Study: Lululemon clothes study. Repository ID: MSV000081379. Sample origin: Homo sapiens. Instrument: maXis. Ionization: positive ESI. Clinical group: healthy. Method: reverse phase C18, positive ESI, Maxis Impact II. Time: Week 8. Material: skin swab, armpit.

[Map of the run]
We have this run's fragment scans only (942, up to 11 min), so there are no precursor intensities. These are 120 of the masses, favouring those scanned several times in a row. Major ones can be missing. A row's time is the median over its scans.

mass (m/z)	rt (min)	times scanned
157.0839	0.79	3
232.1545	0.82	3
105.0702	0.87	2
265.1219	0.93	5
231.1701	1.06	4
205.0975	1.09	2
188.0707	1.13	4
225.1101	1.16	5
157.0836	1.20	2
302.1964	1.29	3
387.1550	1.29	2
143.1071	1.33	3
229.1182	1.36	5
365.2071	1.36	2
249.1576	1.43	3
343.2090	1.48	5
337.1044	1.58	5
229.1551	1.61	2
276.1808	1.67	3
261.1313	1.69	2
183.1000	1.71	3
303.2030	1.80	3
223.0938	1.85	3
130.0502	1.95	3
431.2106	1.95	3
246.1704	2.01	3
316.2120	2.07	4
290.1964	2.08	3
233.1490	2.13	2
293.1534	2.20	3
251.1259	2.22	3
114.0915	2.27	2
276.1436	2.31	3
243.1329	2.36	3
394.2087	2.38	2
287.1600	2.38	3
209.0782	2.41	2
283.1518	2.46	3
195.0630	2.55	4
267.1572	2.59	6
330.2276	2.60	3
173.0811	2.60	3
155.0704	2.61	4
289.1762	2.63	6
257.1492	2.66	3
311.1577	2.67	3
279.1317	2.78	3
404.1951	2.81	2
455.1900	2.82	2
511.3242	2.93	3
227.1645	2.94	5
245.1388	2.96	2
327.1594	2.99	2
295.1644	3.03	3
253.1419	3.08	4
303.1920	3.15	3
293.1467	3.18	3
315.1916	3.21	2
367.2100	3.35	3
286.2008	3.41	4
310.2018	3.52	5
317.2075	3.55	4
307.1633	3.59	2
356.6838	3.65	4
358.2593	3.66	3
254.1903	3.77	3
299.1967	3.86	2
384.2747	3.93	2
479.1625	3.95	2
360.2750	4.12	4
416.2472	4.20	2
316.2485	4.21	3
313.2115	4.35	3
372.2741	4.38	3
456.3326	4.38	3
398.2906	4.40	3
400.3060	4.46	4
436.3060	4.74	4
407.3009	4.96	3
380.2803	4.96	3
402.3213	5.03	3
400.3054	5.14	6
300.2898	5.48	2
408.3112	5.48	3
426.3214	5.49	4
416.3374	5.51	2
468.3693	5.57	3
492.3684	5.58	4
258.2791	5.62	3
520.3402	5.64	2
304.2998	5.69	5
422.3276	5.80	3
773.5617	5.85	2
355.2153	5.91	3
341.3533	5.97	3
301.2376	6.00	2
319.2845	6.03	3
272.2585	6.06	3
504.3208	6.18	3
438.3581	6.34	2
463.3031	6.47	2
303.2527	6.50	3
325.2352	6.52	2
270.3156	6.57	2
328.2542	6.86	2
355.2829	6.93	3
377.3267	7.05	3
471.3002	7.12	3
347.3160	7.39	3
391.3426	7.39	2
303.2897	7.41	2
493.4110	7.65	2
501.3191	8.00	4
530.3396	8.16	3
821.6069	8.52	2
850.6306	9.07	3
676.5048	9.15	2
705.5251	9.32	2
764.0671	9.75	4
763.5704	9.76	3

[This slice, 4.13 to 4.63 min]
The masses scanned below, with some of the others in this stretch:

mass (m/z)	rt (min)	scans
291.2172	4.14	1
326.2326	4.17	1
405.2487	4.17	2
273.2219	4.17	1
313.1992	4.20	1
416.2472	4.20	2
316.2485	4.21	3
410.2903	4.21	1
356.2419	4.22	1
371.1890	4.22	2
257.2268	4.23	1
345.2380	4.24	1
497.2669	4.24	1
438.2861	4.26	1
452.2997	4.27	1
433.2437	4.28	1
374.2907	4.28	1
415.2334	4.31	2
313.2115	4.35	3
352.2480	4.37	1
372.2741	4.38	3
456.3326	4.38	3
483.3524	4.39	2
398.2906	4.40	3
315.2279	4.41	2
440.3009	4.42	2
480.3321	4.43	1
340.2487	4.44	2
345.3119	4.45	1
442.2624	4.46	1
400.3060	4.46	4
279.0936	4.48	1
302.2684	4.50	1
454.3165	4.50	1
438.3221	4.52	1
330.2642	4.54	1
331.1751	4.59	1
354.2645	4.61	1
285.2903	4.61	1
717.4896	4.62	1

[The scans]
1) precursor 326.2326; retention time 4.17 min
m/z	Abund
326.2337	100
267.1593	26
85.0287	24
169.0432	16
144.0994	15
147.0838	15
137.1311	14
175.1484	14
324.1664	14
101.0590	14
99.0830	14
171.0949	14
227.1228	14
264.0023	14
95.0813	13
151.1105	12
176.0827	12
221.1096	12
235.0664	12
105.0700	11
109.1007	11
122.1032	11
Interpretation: Ion formula probably C18H32NO4+.

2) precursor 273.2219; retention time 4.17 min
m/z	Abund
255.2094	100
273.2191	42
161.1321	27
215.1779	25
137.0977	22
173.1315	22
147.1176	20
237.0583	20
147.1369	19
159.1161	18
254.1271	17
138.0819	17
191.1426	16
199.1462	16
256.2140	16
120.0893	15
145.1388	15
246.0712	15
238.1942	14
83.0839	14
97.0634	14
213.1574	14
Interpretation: The ion is C19H29O+. Estimated probability 0.97.
Annotated peaks: 83.0839: C6H11+; 97.0634: C6H9O+; 137.0977: C9H13O+; 147.1176: C11H15+; 159.1161: C12H15+; 161.1321: C12H17+; 173.1315: C13H17+; 191.1426: C13H19O+; 199.1462: C15H19+; 215.1779: C16H23+; 255.2094: C19H27+; 273.2191: C19H29O+ (precursor)

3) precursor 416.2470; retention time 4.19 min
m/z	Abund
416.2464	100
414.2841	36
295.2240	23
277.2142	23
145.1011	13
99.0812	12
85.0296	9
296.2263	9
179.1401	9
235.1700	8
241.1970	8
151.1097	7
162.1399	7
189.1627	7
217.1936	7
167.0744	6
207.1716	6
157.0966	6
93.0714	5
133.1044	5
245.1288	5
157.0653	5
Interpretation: Likely formula C21H37NO5S ([M+H]+, ion C21H38NO5S+). This scan alone may not settle the call. Estimated probability 0.89.
Annotated peaks: 85.0296: C4H5O2+; 93.0714: C7H9+; 99.0812: C6H11O+; 133.1044: C7H17S+; 145.1011: C11H13+; 157.0653: C11H9O+; 167.0744: C6H15O3S+; 189.1627: C14H21+; 217.1936: C16H25+; 277.2142: C18H29O2+; 295.2240: C18H31O3+; 416.2464: C21H38NO5S+ (precursor)

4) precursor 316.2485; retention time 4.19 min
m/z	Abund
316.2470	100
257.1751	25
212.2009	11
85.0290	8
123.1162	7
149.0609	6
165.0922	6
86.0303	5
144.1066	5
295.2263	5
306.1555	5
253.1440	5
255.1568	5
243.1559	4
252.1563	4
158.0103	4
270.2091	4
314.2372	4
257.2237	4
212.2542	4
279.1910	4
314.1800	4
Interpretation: Ion formula probably C17H34NO4+.

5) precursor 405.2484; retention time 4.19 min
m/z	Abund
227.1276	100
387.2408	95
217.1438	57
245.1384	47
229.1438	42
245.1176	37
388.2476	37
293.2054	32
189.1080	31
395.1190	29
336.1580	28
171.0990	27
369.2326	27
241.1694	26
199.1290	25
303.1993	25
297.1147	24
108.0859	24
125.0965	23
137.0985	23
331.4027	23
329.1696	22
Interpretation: The ion is C20H37O8+. This scan alone may not settle the call. Some main peaks are unassigned, so the spectrum may be mixed.

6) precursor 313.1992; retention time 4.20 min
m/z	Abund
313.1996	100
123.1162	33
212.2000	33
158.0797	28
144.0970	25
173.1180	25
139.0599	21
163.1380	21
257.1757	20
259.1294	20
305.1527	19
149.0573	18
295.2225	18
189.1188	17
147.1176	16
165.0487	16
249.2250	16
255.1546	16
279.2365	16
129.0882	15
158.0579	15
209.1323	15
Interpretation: Ion formula probably C15H30NaO5+. This ion alone may not settle the call.

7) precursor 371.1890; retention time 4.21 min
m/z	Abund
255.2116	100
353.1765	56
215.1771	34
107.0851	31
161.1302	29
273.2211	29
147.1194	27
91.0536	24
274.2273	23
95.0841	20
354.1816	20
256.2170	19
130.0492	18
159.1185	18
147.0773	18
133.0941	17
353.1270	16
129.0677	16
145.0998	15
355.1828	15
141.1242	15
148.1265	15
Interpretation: The ion is C19H31O5S+. Estimated probability 0.97.
Annotated peaks: 91.0536: C7H7+; 95.0841: C7H11+; 107.0851: C8H11+; 145.0998: C11H13+; 147.1194: C8H19S+; 215.1771: C16H23+; 255.2116: C16H31S+; 273.2211: C19H29O+; 353.1765: C19H29O4S+

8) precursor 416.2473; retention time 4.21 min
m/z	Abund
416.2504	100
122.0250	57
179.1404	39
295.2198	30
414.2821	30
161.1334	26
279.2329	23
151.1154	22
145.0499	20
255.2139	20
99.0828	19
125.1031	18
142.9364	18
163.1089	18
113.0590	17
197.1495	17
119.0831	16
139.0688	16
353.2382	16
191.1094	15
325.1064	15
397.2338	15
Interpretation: The ion is C21H38NO5S+. This scan alone may not settle the call.

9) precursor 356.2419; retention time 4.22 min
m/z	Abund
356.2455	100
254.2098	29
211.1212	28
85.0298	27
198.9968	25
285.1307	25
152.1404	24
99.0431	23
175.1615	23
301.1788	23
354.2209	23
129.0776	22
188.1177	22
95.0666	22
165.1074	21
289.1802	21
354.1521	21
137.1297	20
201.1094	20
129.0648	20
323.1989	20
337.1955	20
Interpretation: Ion formula probably C19H34NO5+. The call may need more than this one scan. Some main peaks are unassigned, so the spectrum may be mixed.

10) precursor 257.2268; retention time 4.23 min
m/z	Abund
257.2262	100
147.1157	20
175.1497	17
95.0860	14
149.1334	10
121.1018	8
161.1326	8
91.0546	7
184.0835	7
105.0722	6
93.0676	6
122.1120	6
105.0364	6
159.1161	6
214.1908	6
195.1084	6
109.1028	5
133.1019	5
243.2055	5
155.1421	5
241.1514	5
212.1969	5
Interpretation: Ion formula probably C19H29+.

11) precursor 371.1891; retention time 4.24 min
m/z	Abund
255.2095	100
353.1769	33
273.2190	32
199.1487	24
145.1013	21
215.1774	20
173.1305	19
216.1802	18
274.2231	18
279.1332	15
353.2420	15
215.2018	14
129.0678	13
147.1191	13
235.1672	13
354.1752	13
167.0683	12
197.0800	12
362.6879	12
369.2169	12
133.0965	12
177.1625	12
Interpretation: The ion is C19H31O5S+. Some main peaks are unassigned, so the spectrum may be mixed.

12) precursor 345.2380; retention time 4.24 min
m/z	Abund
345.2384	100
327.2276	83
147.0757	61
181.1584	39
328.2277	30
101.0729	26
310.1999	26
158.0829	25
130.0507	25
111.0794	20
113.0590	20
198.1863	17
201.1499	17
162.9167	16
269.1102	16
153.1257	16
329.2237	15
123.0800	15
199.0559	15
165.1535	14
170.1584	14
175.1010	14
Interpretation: Likely formula C17H32N2O5 ([M+H]+, ion C17H33N2O5+). This scan alone may not settle the call. Estimated probability 0.82.
Annotated peaks: 111.0794: C7H11O+; 113.0590: C6H9O2+; 123.0800: C8H11O+; 130.0507: C5H8NO3+; 147.0757: C5H11N2O3+; 153.1257: C10H17O+; 158.0829: C7H12NO3+; 181.1584: C12H21O+; 198.1863: C12H24NO+; 201.1499: C11H21O3+; 310.1999: C17H28NO4+; 327.2276: C17H31N2O4+; 345.2384: C17H33N2O5+ (precursor)

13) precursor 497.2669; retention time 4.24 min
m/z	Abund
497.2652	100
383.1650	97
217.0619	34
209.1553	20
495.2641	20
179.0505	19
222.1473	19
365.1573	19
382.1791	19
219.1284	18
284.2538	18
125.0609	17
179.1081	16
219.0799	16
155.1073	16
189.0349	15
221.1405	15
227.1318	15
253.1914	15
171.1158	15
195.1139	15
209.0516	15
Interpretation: Likely LTD4, CCCCCC=CCC=CC=CC=CC(SCC(N)C(=O)NCC(=O)O)C(O)CCCC(=O)O or a close isomer (C25H40N2O6S, [M+H]+). This scan alone may not settle the call. Estimated probability 0.80.
Candidates for C25H40N2O6S [M+H]+, with the chance of each: 41% LTD4, CCCCCC=CCC=CC=CC=CC(SCC(N)C(=O)NCC(=O)O)C(O)CCCC(=O)O; 5% 14,15-LTD4 (LMFA03020032), CCCCCC(O)C(C=CC=CC=CCC=CCCCC(=O)O)SCC(N)C(=O)NCC(=O)O; 54% none of these
Annotated peaks: 125.0609: C7H9O2+; 155.1073: C9H15O2+; 171.1158: C13H15+; 195.1139: C10H15N2O2+; 209.1553: C13H21O2+; 222.1473: C13H20NO2+; 253.1914: C14H25N2O2+; 497.2652: C25H41N2O6S+ (precursor)

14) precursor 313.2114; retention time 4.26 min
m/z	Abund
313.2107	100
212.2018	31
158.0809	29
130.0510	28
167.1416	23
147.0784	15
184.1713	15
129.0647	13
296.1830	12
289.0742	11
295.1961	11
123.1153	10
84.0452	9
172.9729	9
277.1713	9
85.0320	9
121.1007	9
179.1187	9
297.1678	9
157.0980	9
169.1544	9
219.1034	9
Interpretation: Likely formula C16H28N2O4 ([M+H]+, ion C16H29N2O4+). Estimated probability 0.80. Class: Carboxylic acids and derivatives.
Annotated peaks: 84.0452: C4H6NO+; 121.1007: C9H13+; 123.1153: C9H15+; 129.0647: C5H9N2O2+; 130.0510: C5H8NO3+; 147.0784: C5H11N2O3+; 157.0980: C7H13N2O2+; 158.0809: C7H12NO3+; 167.1416: C11H19O+; 179.1187: C10H15N2O+; 184.1713: C11H22NO+; 212.2018: C13H26NO+; 296.1830: C16H26NO4+; 313.2107: C16H29N2O4+ (precursor)

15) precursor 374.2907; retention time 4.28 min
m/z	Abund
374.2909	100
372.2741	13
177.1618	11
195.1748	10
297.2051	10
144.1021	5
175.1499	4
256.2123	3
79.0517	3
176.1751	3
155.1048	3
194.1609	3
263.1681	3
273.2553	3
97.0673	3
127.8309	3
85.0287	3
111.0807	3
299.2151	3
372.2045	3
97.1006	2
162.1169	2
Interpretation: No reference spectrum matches. Formula candidates: C20H40NO5+ 0.54. Under C20H40NO5+: assigned product ions: 297.2051 C17H29O4+, 195.1748 C13H23O+, 177.1618 C13H21+, 175.1499 C13H19+, 155.1048 C9H15O2+, 111.0807 C7H11O+, 97.1006 C7H13+, 85.0287 C4H5O2+.

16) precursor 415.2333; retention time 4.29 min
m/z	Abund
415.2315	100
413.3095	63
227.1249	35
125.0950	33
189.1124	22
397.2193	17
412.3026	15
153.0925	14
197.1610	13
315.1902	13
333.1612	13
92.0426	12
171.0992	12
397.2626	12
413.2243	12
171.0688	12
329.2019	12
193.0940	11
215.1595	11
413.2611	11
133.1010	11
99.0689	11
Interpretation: The ion is C21H35O8+. This ion alone may not settle the call. Some main peaks are unassigned, so the spectrum may be mixed.

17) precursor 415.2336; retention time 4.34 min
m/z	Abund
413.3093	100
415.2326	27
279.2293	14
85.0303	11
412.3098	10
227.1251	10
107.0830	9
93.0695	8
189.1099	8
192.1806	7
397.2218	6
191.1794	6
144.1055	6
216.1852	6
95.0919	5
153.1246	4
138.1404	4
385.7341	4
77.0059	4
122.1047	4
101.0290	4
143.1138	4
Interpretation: Ion formula probably C21H35O8+. This scan alone may not settle the call. Some main peaks are unassigned, so the spectrum may be mixed.

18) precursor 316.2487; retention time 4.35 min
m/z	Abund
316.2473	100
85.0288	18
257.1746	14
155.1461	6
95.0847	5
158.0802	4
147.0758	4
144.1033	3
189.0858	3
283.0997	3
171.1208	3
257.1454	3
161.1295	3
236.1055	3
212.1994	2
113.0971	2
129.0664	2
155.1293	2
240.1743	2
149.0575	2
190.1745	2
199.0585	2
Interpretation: CAR 10:0, C17H33NO4, [M+H]+; acylcarnitine by its class-specific fragments. The spectrum gives chain length, not branching or attachment site.
Annotated peaks: 85.0288: C4H5O2+; 95.0847: C7H11+; 113.0971: C7H13O+; 144.1033: C7H14NO2+; 158.0802: C7H12NO3+; 212.1994: C13H26NO+; 257.1746: C14H25O4+; 316.2473: C17H34NO4+ (precursor)

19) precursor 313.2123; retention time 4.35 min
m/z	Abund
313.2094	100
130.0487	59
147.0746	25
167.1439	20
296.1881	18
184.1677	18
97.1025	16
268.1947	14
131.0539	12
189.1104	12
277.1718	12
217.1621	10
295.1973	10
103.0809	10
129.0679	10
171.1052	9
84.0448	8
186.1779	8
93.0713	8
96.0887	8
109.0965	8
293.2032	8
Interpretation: Likely formula C16H28N2O4 ([M+H]+, ion C16H29N2O4+). Estimated probability 0.90.
Annotated peaks: 84.0448: C4H6NO+; 93.0713: C7H9+; 97.1025: C7H13+; 130.0487: C5H8NO3+; 147.0746: C5H11N2O3+; 167.1439: C11H19O+; 184.1677: C11H22NO+; 189.1104: C9H17O4+; 296.1881: C16H26NO4+; 313.2094: C16H29N2O4+ (precursor)

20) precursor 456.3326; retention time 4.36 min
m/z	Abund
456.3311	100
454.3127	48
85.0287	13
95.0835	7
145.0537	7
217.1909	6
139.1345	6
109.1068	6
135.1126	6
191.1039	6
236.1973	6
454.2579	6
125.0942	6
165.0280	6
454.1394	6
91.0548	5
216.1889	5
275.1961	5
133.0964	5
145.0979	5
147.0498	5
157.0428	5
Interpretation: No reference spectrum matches. No formula scored well.

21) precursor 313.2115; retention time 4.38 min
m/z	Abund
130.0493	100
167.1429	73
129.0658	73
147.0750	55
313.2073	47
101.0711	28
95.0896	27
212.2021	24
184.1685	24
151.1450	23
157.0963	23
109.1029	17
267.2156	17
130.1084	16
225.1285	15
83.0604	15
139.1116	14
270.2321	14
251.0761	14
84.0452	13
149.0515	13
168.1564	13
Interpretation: Likely formula C16H28N2O4 ([M+H]+, ion C16H29N2O4+). Estimated probability 0.92. Class: Carboxylic acids and derivatives.
Annotated peaks: 83.0604: C4H7N2+; 84.0452: C4H6NO+; 101.0711: C4H9N2O+; 109.1029: C8H13+; 129.0658: C5H9N2O2+; 130.0493: C5H8NO3+; 139.1116: C9H15O+; 147.0750: C5H11N2O3+; 157.0963: C7H13N2O2+; 167.1429: C11H19O+; 184.1685: C11H22NO+; 212.2021: C13H26NO+

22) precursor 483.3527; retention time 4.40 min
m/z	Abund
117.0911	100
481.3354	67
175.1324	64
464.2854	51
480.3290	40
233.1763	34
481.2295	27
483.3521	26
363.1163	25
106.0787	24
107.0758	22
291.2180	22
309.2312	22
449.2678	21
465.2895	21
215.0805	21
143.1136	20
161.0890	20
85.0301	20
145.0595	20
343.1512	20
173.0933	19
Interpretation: [M+H]+ of C24H50O9, probably PPG (8), CC(O)COC(C)COC(C)COC(C)COC(C)COC(C)COC(C)COC(C)CO. Some main peaks are unassigned, so the spectrum may be mixed.

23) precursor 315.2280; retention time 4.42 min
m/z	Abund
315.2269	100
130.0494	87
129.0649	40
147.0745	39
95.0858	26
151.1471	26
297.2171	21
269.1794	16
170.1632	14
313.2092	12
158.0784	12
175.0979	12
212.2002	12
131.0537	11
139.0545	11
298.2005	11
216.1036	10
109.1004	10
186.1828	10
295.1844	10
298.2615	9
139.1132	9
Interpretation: Likely formula C16H30N2O4 ([M+H]+, ion C16H31N2O4+). Estimated probability 0.84.
Candidates for C16H30N2O4 [M+H]+, with the chance of each: 32% 5-amino-5-oxo-2-(undecanoylamino)pentanoic acid, CCCCCCCCCCC(=O)NC(CCC(N)=O)C(=O)O; 68% none of these
Annotated peaks: 95.0858: C7H11+; 109.1004: C8H13+; 129.0649: C5H9N2O2+; 130.0494: C5H8NO3+; 139.0545: C11H7+; 139.1132: C9H15O+; 151.1471: C11H19+; 175.0979: C8H15O4+; 212.2002: C13H26NO+; 297.2171: C16H29N2O3+; 298.2005: C16H28NO4+; 315.2269: C16H31N2O4+ (precursor)

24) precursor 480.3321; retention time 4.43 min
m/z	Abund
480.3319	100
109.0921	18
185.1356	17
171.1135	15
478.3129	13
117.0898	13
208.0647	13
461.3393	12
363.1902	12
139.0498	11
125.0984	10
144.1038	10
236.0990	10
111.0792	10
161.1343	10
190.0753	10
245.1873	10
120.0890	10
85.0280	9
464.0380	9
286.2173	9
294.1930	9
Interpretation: Level 3: CAR 20:4;O2 | C27H45NO6 | [M+H]+.
Annotated peaks: 85.0280: C4H5O2+; 111.0792: C7H11O+; 117.0898: C6H13O2+; 144.1038: C7H14NO2+; 161.1343: C12H17+; 245.1873: C17H25O+; 286.2173: C19H28NO+; 294.1930: C13H28NO6+; 480.3319: C27H46NO6+ (precursor)

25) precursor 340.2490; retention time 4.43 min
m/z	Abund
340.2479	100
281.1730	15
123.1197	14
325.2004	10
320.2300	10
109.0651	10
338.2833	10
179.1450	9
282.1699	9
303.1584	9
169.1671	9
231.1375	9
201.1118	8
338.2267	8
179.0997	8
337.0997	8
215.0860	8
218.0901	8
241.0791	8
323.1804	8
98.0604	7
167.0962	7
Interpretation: Ion formula probably C19H34NO4+.

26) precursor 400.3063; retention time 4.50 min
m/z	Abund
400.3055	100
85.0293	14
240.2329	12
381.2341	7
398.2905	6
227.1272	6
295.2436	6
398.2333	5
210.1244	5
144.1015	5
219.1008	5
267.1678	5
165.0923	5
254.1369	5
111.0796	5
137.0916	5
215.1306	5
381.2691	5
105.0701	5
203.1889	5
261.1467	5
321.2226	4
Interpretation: Lipid: CAR 15:1;O (C22H41NO5, [M+H]+).
Annotated peaks: 85.0293: C4H5O2+; 105.0701: C8H9+; 111.0796: C7H11O+; 144.1015: C7H14NO2+; 165.0923: C10H13O2+; 219.1008: C13H15O3+; 227.1272: C12H19O4+; 240.2329: C15H30NO+; 400.3055: C22H42NO5+ (precursor)

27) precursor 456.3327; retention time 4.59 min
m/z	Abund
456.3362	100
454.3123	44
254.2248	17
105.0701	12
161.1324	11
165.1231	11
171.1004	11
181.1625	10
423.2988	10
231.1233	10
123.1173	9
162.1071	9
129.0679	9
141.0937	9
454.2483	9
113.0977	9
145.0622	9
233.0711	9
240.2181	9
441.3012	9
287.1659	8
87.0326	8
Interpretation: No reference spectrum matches. No formula scored well. Low-mass fragments fit 113.0977 C7H13O+.

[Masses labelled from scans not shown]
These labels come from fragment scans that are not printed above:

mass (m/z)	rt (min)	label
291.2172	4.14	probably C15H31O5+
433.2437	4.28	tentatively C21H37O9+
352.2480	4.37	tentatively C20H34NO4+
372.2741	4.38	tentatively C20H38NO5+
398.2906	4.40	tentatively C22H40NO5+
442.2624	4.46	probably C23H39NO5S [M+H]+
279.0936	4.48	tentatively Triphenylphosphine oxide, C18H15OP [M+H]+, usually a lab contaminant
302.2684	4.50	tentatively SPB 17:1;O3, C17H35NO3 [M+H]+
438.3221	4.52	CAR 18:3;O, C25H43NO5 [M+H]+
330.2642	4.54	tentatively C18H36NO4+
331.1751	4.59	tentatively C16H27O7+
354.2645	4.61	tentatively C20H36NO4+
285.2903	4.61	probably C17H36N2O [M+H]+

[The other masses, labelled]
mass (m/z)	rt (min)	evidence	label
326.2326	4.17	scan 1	tentatively C18H32NO4+
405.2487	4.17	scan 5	probably C20H37O8+ (the spectrum may be mixed)
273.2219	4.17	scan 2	C19H29O+
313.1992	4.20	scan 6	tentatively C15H30NaO5+
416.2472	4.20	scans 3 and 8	probably C21H37NO5S [M+H]+
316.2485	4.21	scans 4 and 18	CAR 10:0, C17H33NO4 [M+H]+
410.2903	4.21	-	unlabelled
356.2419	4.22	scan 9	tentatively C19H34NO5+ (the spectrum may be mixed)
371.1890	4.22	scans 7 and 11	C19H31O5S+
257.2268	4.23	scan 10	tentatively C19H29+
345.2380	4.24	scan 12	probably C17H32N2O5 [M+H]+
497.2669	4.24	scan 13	likely LTD4 or an isomer, C25H40N2O6S [M+H]+
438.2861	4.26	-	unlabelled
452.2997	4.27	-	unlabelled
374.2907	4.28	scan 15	unlabelled
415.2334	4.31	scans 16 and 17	probably C21H35O8+ (the spectrum may be mixed)
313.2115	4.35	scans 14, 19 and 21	probably C16H28N2O4 [M+H]+
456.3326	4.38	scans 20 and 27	unlabelled
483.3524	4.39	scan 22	likely PPG (8), C24H50O9 [M+H]+ (the spectrum may be mixed), usually a lab contaminant
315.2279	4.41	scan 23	probably C16H30N2O4 [M+H]+
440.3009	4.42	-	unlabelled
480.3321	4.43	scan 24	CAR 20:4;O2, C27H45NO6 [M+H]+
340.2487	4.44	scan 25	tentatively C19H34NO4+
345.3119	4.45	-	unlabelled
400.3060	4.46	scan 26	CAR 15:1;O, C22H41NO5 [M+H]+
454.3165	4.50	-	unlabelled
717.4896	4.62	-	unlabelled